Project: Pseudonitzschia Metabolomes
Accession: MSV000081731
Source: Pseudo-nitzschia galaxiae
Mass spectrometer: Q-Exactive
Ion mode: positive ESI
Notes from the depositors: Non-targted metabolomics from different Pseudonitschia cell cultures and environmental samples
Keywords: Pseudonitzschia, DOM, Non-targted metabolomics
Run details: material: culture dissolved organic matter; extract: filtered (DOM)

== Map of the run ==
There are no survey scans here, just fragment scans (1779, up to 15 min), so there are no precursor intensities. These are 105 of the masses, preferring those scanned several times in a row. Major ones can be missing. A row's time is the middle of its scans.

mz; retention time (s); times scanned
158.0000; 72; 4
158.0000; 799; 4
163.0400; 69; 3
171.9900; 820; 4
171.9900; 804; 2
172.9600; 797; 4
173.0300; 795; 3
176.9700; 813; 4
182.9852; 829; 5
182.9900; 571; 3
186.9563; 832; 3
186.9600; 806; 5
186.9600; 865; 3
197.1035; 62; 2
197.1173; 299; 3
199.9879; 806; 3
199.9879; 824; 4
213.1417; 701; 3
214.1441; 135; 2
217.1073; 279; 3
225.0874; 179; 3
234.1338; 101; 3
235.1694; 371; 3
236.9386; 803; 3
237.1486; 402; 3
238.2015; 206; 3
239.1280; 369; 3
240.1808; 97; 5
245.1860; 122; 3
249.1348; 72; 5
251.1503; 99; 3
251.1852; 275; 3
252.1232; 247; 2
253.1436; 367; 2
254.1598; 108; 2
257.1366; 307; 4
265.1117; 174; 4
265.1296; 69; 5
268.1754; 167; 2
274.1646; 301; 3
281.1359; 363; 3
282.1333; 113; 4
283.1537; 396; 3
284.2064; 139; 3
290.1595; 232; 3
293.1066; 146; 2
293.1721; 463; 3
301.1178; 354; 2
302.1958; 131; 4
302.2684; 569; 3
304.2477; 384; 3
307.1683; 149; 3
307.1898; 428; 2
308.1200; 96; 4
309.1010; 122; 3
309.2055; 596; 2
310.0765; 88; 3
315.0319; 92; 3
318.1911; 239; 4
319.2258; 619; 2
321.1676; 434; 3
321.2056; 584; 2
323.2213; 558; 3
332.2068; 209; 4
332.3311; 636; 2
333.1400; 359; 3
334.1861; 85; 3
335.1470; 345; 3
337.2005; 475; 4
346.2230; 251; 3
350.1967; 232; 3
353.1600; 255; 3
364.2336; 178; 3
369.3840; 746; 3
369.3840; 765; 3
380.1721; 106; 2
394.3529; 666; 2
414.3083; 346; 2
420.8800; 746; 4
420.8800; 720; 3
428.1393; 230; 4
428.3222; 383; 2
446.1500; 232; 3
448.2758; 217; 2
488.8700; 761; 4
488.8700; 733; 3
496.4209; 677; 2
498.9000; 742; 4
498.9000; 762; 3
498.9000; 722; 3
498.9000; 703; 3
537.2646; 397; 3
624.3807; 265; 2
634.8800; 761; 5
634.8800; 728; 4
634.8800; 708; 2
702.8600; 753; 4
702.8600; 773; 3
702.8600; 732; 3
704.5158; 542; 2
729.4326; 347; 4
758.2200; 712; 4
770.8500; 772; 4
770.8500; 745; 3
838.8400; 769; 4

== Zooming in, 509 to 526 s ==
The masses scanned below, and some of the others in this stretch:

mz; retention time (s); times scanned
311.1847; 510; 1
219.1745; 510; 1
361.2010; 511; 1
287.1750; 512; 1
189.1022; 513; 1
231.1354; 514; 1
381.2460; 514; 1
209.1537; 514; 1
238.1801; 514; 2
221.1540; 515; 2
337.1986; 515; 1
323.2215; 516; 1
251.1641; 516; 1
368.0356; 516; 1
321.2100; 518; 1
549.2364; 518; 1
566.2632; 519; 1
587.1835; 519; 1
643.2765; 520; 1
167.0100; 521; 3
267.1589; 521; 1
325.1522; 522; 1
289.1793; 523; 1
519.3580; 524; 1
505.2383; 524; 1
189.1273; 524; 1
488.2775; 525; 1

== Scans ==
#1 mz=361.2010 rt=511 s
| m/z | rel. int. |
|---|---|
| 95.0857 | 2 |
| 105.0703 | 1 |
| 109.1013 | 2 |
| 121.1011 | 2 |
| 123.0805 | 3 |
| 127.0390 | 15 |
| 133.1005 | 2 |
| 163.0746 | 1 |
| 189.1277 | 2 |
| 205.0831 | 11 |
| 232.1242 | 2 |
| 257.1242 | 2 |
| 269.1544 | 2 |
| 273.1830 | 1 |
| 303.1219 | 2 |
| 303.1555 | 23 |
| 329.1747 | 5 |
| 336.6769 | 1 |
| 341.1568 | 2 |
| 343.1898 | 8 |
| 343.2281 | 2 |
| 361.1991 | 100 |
Tentative composition C21H29O5+.

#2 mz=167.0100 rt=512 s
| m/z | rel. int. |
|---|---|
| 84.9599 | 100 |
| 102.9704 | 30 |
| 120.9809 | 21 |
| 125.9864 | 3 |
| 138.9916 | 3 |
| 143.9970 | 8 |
Reads as calcium adduct ion (CaC3H8N2O2Na+).

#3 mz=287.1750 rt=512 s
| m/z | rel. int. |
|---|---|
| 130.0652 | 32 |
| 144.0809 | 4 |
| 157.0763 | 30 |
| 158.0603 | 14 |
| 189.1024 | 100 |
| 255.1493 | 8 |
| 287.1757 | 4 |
Formula only (level 4): C17H22N2O2, [M+H]+.
Peak formulas, by exact mass: 130.0652: C9H8N+; 157.0763: C10H9N2+; 158.0603: C10H8NO+; 189.1024: C11H13N2O+ (C6H10O lost); 255.1493: C16H19N2O+ (CH4O lost); 287.1757: C17H23N2O2+ precursor

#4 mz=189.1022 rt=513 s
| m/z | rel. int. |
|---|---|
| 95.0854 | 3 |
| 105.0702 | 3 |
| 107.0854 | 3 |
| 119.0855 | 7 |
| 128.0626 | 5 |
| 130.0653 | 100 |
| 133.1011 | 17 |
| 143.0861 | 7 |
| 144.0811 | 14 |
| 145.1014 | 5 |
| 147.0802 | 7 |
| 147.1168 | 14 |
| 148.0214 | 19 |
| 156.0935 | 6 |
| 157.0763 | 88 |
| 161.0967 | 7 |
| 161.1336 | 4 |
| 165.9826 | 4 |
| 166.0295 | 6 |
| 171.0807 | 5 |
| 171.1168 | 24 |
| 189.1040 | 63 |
Mass differences fit CH4O to 157.0763, CH3NO to 144.0811. Ranked ion formulas (unconfirmed): C11H13N2O+ 0.75. The first would be C11H12N2O as [M+H]+. If C11H13N2O+: fragment formulas: 157.0763 C10H9N2+, 147.0802 C10H11O+, 144.0811 C10H10N+, 133.1011 C10H13+, 130.0653 C9H8N+, 119.0855 C9H11+.

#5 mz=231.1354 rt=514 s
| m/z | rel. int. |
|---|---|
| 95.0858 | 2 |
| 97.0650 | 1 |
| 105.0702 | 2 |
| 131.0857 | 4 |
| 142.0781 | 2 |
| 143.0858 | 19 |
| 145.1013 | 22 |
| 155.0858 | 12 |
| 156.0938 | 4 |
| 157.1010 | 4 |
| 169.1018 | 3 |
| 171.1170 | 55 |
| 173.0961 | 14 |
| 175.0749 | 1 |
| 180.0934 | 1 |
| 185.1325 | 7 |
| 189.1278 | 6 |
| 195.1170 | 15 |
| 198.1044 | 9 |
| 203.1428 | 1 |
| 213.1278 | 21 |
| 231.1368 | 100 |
Composition C13H20NaO2+; not identified further. Another ion of the same compound would help confirm this.
Peak formulas, by exact mass: 131.0857: C10H11+; 143.0858: C11H11+; 145.1013: C11H13+; 157.1010: C12H13+; 171.1170: C13H15+; 189.1278: C13H17O+; 231.1368: C13H20NaO2+ precursor

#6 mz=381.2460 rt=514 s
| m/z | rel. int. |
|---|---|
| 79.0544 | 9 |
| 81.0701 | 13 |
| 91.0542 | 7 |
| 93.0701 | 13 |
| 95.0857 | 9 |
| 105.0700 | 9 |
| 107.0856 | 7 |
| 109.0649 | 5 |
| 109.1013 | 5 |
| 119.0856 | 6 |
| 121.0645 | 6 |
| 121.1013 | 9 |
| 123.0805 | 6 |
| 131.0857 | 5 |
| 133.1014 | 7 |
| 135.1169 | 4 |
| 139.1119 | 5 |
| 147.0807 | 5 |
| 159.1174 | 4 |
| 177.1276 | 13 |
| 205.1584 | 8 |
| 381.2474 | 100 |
Ranked ion formulas (unconfirmed): C22H37O3S+ 0.51. If C22H37O3S+: peaks explained: 205.1584 C14H21O+, 177.1276 C12H17O+, 159.1174 C12H15+, 147.0807 C10H11O+, 139.1119 C9H15O+, 135.1169 C10H15+, 133.1014 C10H13+, 131.0857 C10H11+, 123.0805 C8H11O+, 121.1013 C9H13+, 121.0645 C8H9O+, 119.0856 C9H11+, 109.1013 C8H13+, 109.0649 C7H9O+, 107.0856 C8H11+, 105.0700 C8H9+, 95.0857 C7H11+, 93.0701 C7H9+, 91.0542 C7H7+, 81.0701 C6H9+, 79.0544 C6H7+.

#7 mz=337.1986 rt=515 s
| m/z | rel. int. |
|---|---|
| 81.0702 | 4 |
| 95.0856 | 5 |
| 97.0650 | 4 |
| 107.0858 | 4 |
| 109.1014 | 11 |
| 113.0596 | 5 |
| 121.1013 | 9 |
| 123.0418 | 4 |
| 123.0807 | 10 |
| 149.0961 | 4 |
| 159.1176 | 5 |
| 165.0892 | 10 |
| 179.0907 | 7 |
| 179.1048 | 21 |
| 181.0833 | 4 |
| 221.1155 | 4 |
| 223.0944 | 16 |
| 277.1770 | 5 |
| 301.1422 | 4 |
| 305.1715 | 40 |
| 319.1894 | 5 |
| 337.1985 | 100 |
Ion C17H30NaO5+, likely [M+Na]+ of C17H30O5; structure open.
Peak formulas, by exact mass: 81.0702: C6H9+; 95.0856: C7H11+; 97.0650: C6H9O+; 107.0858: C8H11+; 109.1014: C8H13+; 113.0596: C6H9O2+; 121.1013: C9H13+; 123.0418: C5H8NaO2+; 123.0807: C8H11O+; 149.0961: C10H13O+; 159.1176: C12H15+; 165.0892: C8H14NaO2+; 179.0907: C7H15O5+; 179.1048: C9H16NaO2+; 181.0833: C8H14NaO3+; 221.1155: C11H18NaO3+; 223.0944: C10H16NaO4+; 277.1770: C15H26NaO3+ (C2H4O2 lost); 305.1715: C16H26NaO4+ (CH4O lost); 319.1894: C17H28NaO4+ (H2O lost); 337.1985: C17H30NaO5+ precursor

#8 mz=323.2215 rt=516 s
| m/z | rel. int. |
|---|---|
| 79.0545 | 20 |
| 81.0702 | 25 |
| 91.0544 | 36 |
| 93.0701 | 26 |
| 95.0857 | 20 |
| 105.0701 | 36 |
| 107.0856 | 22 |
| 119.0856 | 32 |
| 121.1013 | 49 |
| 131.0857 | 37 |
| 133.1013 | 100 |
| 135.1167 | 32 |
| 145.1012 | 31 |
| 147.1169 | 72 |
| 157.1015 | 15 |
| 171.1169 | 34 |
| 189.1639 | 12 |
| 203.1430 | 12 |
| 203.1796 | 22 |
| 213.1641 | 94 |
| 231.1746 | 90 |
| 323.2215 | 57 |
Composition C19H31O4+; not identified further.
Peak formulas, by exact mass: 79.0545: C6H7+; 81.0702: C6H9+; 91.0544: C7H7+; 93.0701: C7H9+; 95.0857: C7H11+; 105.0701: C8H9+; 107.0856: C8H11+; 119.0856: C9H11+; 121.1013: C9H13+; 131.0857: C10H11+; 133.1013: C10H13+; 135.1167: C10H15+; 145.1012: C11H13+; 147.1169: C11H15+; 157.1015: C12H13+; 171.1169: C13H15+; 189.1639: C14H21+; 203.1430: C14H19O+; 203.1796: C15H23+; 213.1641: C16H21+; 231.1746: C16H23O+ (C3H8O3 lost); 323.2215: C19H31O4+ precursor

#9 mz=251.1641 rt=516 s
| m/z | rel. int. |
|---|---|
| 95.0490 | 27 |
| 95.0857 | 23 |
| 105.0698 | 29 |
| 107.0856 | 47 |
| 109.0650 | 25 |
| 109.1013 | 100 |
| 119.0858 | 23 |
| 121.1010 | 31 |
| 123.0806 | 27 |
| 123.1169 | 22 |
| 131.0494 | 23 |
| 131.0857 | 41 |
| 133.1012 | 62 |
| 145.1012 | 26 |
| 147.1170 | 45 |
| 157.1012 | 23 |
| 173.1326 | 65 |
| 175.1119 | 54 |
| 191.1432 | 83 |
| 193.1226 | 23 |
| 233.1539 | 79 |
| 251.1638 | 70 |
Ion C15H23O3+, likely [M+H]+ of C15H22O3; structure open.
Peak formulas, by exact mass: 95.0490: C6H7O+; 95.0857: C7H11+; 105.0698: C8H9+; 107.0856: C8H11+; 109.0650: C7H9O+; 109.1013: C8H13+; 119.0858: C9H11+; 121.1010: C9H13+; 123.0806: C8H11O+; 123.1169: C9H15+; 131.0494: C9H7O+; 131.0857: C10H11+; 133.1012: C10H13+; 145.1012: C11H13+; 147.1170: C11H15+; 157.1012: C12H13+; 173.1326: C13H17+ (C2H6O3 lost); 175.1119: C12H15O+ (C3H8O2 lost); 191.1432: C13H19O+ (C2H4O2 lost); 193.1226: C12H17O2+ (C3H6O lost); 233.1539: C15H21O2+ (H2O lost); 251.1638: C15H23O3+ precursor

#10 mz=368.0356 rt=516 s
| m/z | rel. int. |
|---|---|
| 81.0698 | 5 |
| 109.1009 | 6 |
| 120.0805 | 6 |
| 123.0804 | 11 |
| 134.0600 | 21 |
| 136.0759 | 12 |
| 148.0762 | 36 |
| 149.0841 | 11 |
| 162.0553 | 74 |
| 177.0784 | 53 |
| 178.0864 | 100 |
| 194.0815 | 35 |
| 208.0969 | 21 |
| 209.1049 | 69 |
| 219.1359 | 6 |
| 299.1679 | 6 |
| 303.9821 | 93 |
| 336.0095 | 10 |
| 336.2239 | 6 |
Mass differences fit CH4O to 336.0095. Low-mass fragments fit 136.0759 C8H10NO+, 120.0805 C8H10N+, 109.1009 C8H13+, 81.0698 C6H9+.

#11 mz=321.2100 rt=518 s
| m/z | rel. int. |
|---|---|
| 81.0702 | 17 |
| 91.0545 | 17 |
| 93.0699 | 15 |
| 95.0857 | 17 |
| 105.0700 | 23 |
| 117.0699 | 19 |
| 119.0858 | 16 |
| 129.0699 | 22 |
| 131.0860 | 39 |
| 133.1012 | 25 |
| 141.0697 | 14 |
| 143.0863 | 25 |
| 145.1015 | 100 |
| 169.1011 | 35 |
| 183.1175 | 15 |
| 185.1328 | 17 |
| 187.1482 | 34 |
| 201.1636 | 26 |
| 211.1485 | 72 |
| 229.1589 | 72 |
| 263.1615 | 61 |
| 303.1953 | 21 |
Low-mass fragments fit 145.1015 C11H13+, 143.0863 C11H11+, 133.1012 C10H13+, 131.0860 C10H11+, 129.0699 C10H9+, 119.0858 C9H11+, 117.0699 C9H9+, 105.0700 C8H9+, 95.0857 C7H11+, 93.0699 C7H9+, 91.0545 C7H7+, 81.0702 C6H9+.

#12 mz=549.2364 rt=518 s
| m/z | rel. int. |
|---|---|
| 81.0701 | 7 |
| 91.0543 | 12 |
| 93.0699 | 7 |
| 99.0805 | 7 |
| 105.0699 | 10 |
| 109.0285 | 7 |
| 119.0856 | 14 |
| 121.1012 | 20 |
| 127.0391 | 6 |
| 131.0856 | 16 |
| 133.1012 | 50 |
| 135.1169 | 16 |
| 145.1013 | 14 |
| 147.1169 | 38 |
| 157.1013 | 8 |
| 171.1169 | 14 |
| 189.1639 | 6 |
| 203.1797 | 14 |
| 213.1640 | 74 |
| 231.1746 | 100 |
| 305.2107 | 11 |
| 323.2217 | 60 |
A weak lead: SQMG 16:4, C25H40O11S, [M+H]+.
Peak formulas, by exact mass: 81.0701: C6H9+; 91.0543: C7H7+; 93.0699: C7H9+; 99.0805: C6H11O+; 105.0699: C8H9+; 109.0285: C6H5O2+; 119.0856: C9H11+; 121.1012: C9H13+; 127.0391: C6H7O3+; 131.0856: C10H11+; 133.1012: C10H13+; 135.1169: C10H15+; 145.1013: C11H13+; 147.1169: C11H15+; 157.1013: C12H13+; 171.1169: C13H15+; 189.1639: C14H21+; 203.1797: C15H23+; 213.1640: C16H21+; 231.1746: C16H23O+; 305.2107: C19H29O3+; 323.2217: C19H31O4+

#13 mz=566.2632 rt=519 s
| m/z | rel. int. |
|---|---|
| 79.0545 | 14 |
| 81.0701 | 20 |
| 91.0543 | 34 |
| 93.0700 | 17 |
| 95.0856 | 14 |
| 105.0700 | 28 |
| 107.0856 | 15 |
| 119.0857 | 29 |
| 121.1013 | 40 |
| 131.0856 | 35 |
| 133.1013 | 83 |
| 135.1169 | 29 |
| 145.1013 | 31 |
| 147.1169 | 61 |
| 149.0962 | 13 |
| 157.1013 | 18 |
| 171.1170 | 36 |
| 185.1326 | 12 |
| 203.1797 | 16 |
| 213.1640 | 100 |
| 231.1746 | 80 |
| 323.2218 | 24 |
Comes out with scan 12, and the two masses fit one molecule, C25H40O11S, as [M+H]+ there and [M+NH4]+ here. A weak lead: SQMG 16:4, C25H40O11S, [M+NH4]+.
Peak formulas, by exact mass: 79.0545: C6H7+; 81.0701: C6H9+; 91.0543: C7H7+; 93.0700: C7H9+; 95.0856: C7H11+; 105.0700: C8H9+; 107.0856: C8H11+; 119.0857: C9H11+; 121.1013: C9H13+; 131.0856: C10H11+; 133.1013: C10H13+; 135.1169: C10H15+; 145.1013: C11H13+; 147.1169: C11H15+; 149.0962: C10H13O+; 157.1013: C12H13+; 171.1170: C13H15+; 185.1326: C14H17+; 203.1797: C15H23+; 213.1640: C16H21+; 231.1746: C16H23O+; 323.2218: C19H31O4+

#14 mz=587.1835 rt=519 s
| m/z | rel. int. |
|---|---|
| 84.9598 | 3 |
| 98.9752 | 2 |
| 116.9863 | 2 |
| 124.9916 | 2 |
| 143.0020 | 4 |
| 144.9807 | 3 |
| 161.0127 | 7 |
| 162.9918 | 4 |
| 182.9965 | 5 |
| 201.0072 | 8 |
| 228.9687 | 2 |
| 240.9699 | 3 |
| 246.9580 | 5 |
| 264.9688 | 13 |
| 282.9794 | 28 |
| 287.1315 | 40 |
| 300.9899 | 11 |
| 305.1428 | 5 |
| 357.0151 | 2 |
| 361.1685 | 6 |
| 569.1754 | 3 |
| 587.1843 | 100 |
Ranked ion formulas (unconfirmed): C24H35N4O9S2+ 0.08.

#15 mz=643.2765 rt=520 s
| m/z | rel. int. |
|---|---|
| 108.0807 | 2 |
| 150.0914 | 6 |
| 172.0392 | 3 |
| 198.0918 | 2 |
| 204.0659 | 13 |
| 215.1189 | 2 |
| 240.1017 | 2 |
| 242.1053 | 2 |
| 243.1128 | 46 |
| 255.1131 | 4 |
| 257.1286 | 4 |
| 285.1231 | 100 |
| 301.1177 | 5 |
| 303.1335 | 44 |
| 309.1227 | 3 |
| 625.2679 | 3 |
Ion C35H39N4O8+, likely [M+H]+ of C35H38N4O8; structure open. Class: Tetrapyrroles and derivatives.
Peak formulas, by exact mass: 150.0914: C9H12NO+; 204.0659: C11H10NO3+; 243.1128: C14H15N2O2+; 255.1131: C15H15N2O2+; 257.1286: C15H17N2O2+; 285.1231: C16H17N2O3+; 301.1177: C16H17N2O4+; 303.1335: C16H19N2O4+

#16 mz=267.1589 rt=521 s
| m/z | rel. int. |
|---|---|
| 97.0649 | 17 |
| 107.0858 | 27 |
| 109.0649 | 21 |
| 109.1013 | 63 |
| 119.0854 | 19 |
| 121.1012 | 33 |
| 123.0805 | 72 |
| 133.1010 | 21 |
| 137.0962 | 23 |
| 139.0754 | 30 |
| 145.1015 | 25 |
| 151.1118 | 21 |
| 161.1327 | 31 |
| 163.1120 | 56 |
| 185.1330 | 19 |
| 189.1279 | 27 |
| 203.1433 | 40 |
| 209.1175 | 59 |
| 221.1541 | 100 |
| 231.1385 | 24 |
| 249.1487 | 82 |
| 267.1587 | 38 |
Composition C15H23O4+; not identified further.
Peak formulas, by exact mass: 97.0649: C6H9O+; 107.0858: C8H11+; 109.0649: C7H9O+; 109.1013: C8H13+; 119.0854: C9H11+; 121.1012: C9H13+; 123.0805: C8H11O+; 133.1010: C10H13+; 137.0962: C9H13O+; 139.0754: C8H11O2+; 145.1015: C11H13+; 151.1118: C10H15O+; 161.1327: C12H17+; 163.1120: C11H15O+; 185.1330: C14H17+; 189.1279: C13H17O+ (C2H6O3 lost); 203.1433: C14H19O+ (CH2O2 + H2O lost); 209.1175: C12H17O3+ (C3H6O lost); 221.1541: C14H21O2+ (CH2O2 lost); 231.1385: C15H19O2+ (2 H2O lost); 249.1487: C15H21O3+ (H2O lost); 267.1587: C15H23O4+ precursor

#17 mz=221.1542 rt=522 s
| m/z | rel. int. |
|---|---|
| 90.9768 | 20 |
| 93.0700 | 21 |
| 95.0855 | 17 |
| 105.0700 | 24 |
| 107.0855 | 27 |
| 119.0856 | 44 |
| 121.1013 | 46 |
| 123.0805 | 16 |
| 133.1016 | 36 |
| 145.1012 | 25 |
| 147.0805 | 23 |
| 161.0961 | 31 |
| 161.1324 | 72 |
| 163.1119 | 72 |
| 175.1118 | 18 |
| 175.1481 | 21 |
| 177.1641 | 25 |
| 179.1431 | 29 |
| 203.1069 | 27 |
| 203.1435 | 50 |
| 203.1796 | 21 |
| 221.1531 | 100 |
Composition C14H21O2+; not identified further.
Peak formulas, by exact mass: 93.0700: C7H9+; 95.0855: C7H11+; 105.0700: C8H9+; 107.0855: C8H11+; 119.0856: C9H11+; 121.1013: C9H13+; 123.0805: C8H11O+ (C6H10O lost); 133.1016: C10H13+ (C4H8O2 lost); 145.1012: C11H13+ (C3H8O2 lost); 147.0805: C10H11O+ (C4H10O lost); 161.0961: C11H13O+ (C3H8O lost); 161.1324: C12H17+ (C2H4O2 lost); 163.1119: C11H15O+ (C3H6O lost); 175.1118: C12H15O+ (C2H6O lost); 175.1481: C13H19+ (CH2O2 lost); 177.1641: C13H21+ (CO2 lost); 179.1431: C12H19O+ (C2H2O lost); 203.1435: C14H19O+ (H2O lost); 221.1531: C14H21O2+ precursor

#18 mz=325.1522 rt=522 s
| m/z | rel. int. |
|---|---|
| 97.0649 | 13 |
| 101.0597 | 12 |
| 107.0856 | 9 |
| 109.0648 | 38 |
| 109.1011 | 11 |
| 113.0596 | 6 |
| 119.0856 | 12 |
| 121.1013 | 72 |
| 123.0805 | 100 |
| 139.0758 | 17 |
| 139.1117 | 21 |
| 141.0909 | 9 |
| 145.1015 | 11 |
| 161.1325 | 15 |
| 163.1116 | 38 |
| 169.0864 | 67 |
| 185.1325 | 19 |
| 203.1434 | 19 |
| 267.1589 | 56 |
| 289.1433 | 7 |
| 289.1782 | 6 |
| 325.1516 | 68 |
Low-mass fragments fit 161.1325 C12H17+, 145.1015 C11H13+, 121.1013 C9H13+, 119.0856 C9H11+, 109.1011 C8H13+, 107.0856 C8H11+, 97.0649 C6H9O+.

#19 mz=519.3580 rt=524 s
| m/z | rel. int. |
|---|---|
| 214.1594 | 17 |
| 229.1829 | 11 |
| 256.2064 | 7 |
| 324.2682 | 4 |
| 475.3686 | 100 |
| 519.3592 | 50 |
Ion C33H47N2O3+, likely [M+H]+ of C33H46N2O3; structure open.
Peak formulas, by exact mass: 214.1594: C15H20N+; 229.1829: C16H23N+•; 256.2064: C18H26N+; 475.3686: C32H47N2O+ (CO2 lost); 519.3592: C33H47N2O3+ precursor

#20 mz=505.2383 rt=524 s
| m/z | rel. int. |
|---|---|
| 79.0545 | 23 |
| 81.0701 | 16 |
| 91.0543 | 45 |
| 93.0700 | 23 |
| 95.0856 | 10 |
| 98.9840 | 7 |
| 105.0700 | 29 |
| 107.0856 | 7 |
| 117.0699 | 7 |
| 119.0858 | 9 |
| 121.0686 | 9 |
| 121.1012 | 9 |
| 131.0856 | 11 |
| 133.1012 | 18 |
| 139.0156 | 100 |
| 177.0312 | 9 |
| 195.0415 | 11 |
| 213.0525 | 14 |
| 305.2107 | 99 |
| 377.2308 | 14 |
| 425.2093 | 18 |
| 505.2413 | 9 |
Low-mass fragments fit 133.1012 C10H13+, 131.0856 C10H11+, 121.1012 C9H13+, 119.0858 C9H11+, 117.0699 C9H9+, 107.0856 C8H11+, 105.0700 C8H9+, 95.0856 C7H11+, 93.0700 C7H9+, 91.0543 C7H7+, 81.0701 C6H9+, 79.0545 C6H7+.

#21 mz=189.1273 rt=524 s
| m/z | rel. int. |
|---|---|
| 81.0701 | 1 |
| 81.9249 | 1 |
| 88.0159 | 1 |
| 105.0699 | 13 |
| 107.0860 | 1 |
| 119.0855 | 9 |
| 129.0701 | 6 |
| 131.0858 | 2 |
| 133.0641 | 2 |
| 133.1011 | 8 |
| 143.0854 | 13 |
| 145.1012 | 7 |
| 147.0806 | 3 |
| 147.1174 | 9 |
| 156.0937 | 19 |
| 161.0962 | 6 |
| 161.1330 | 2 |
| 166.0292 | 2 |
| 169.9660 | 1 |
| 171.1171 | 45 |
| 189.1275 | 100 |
Composition C13H17O+; not identified further.
Peak formulas, by exact mass: 105.0699: C8H9+ (C5H8O lost); 119.0855: C9H11+ (C4H6O lost); 129.0701: C10H9+ (C3H8O lost); 133.1011: C10H13+ (C3H4O lost); 143.0854: C11H11+ (C2H6O lost); 145.1012: C11H13+ (C2H4O lost); 147.0806: C10H11O+ (C3H6 lost); 147.1174: C11H15+ (C2H2O lost); 156.0937: C12H12+•; 161.0962: C11H13O+ (C2H4 lost); 161.1330: C12H17+ (CO lost); 171.1171: C13H15+ (H2O lost); 189.1275: C13H17O+ precursor

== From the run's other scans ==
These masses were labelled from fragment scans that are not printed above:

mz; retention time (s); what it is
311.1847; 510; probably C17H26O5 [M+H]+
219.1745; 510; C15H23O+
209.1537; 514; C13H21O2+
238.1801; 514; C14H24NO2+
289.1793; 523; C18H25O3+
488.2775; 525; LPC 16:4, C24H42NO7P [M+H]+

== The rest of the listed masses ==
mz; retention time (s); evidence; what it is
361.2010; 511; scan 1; tentatively C21H29O5+
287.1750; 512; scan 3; probably C17H22N2O2 [M+H]+
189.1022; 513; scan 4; unknown
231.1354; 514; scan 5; probably C13H20NaO2+
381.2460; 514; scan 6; unknown
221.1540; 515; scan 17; C14H21O2+
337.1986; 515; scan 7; probably C17H30O5 [M+Na]+
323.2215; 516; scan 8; C19H31O4+
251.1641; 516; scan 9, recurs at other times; probably C15H22O3 [M+H]+ (perhaps background, or a peak's tail)
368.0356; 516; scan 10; unknown
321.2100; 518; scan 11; unknown
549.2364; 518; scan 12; tentatively SQMG 16:4, C25H40O11S [M+H]+
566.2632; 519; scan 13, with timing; probably [M+NH4]+ of the molecule that gives 549.2364 (tentatively SQMG 16:4)
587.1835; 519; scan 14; unknown
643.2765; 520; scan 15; probably C35H38N4O8 [M+H]+
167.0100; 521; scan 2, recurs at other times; probably a calcium adduct ion (perhaps background, or a peak's tail)
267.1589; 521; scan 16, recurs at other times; C15H23O4+ (perhaps background, or a peak's tail)
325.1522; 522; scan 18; unknown
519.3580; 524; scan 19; probably C33H46N2O3 [M+H]+
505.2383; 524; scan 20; unknown
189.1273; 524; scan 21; C13H17O+

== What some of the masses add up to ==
- At 518 s, 2 masses probably come from one molecule, tentatively SQMG 16:4 (C25H40O11S): 549.2364 [M+H]+ and 566.2632 [M+NH4]+.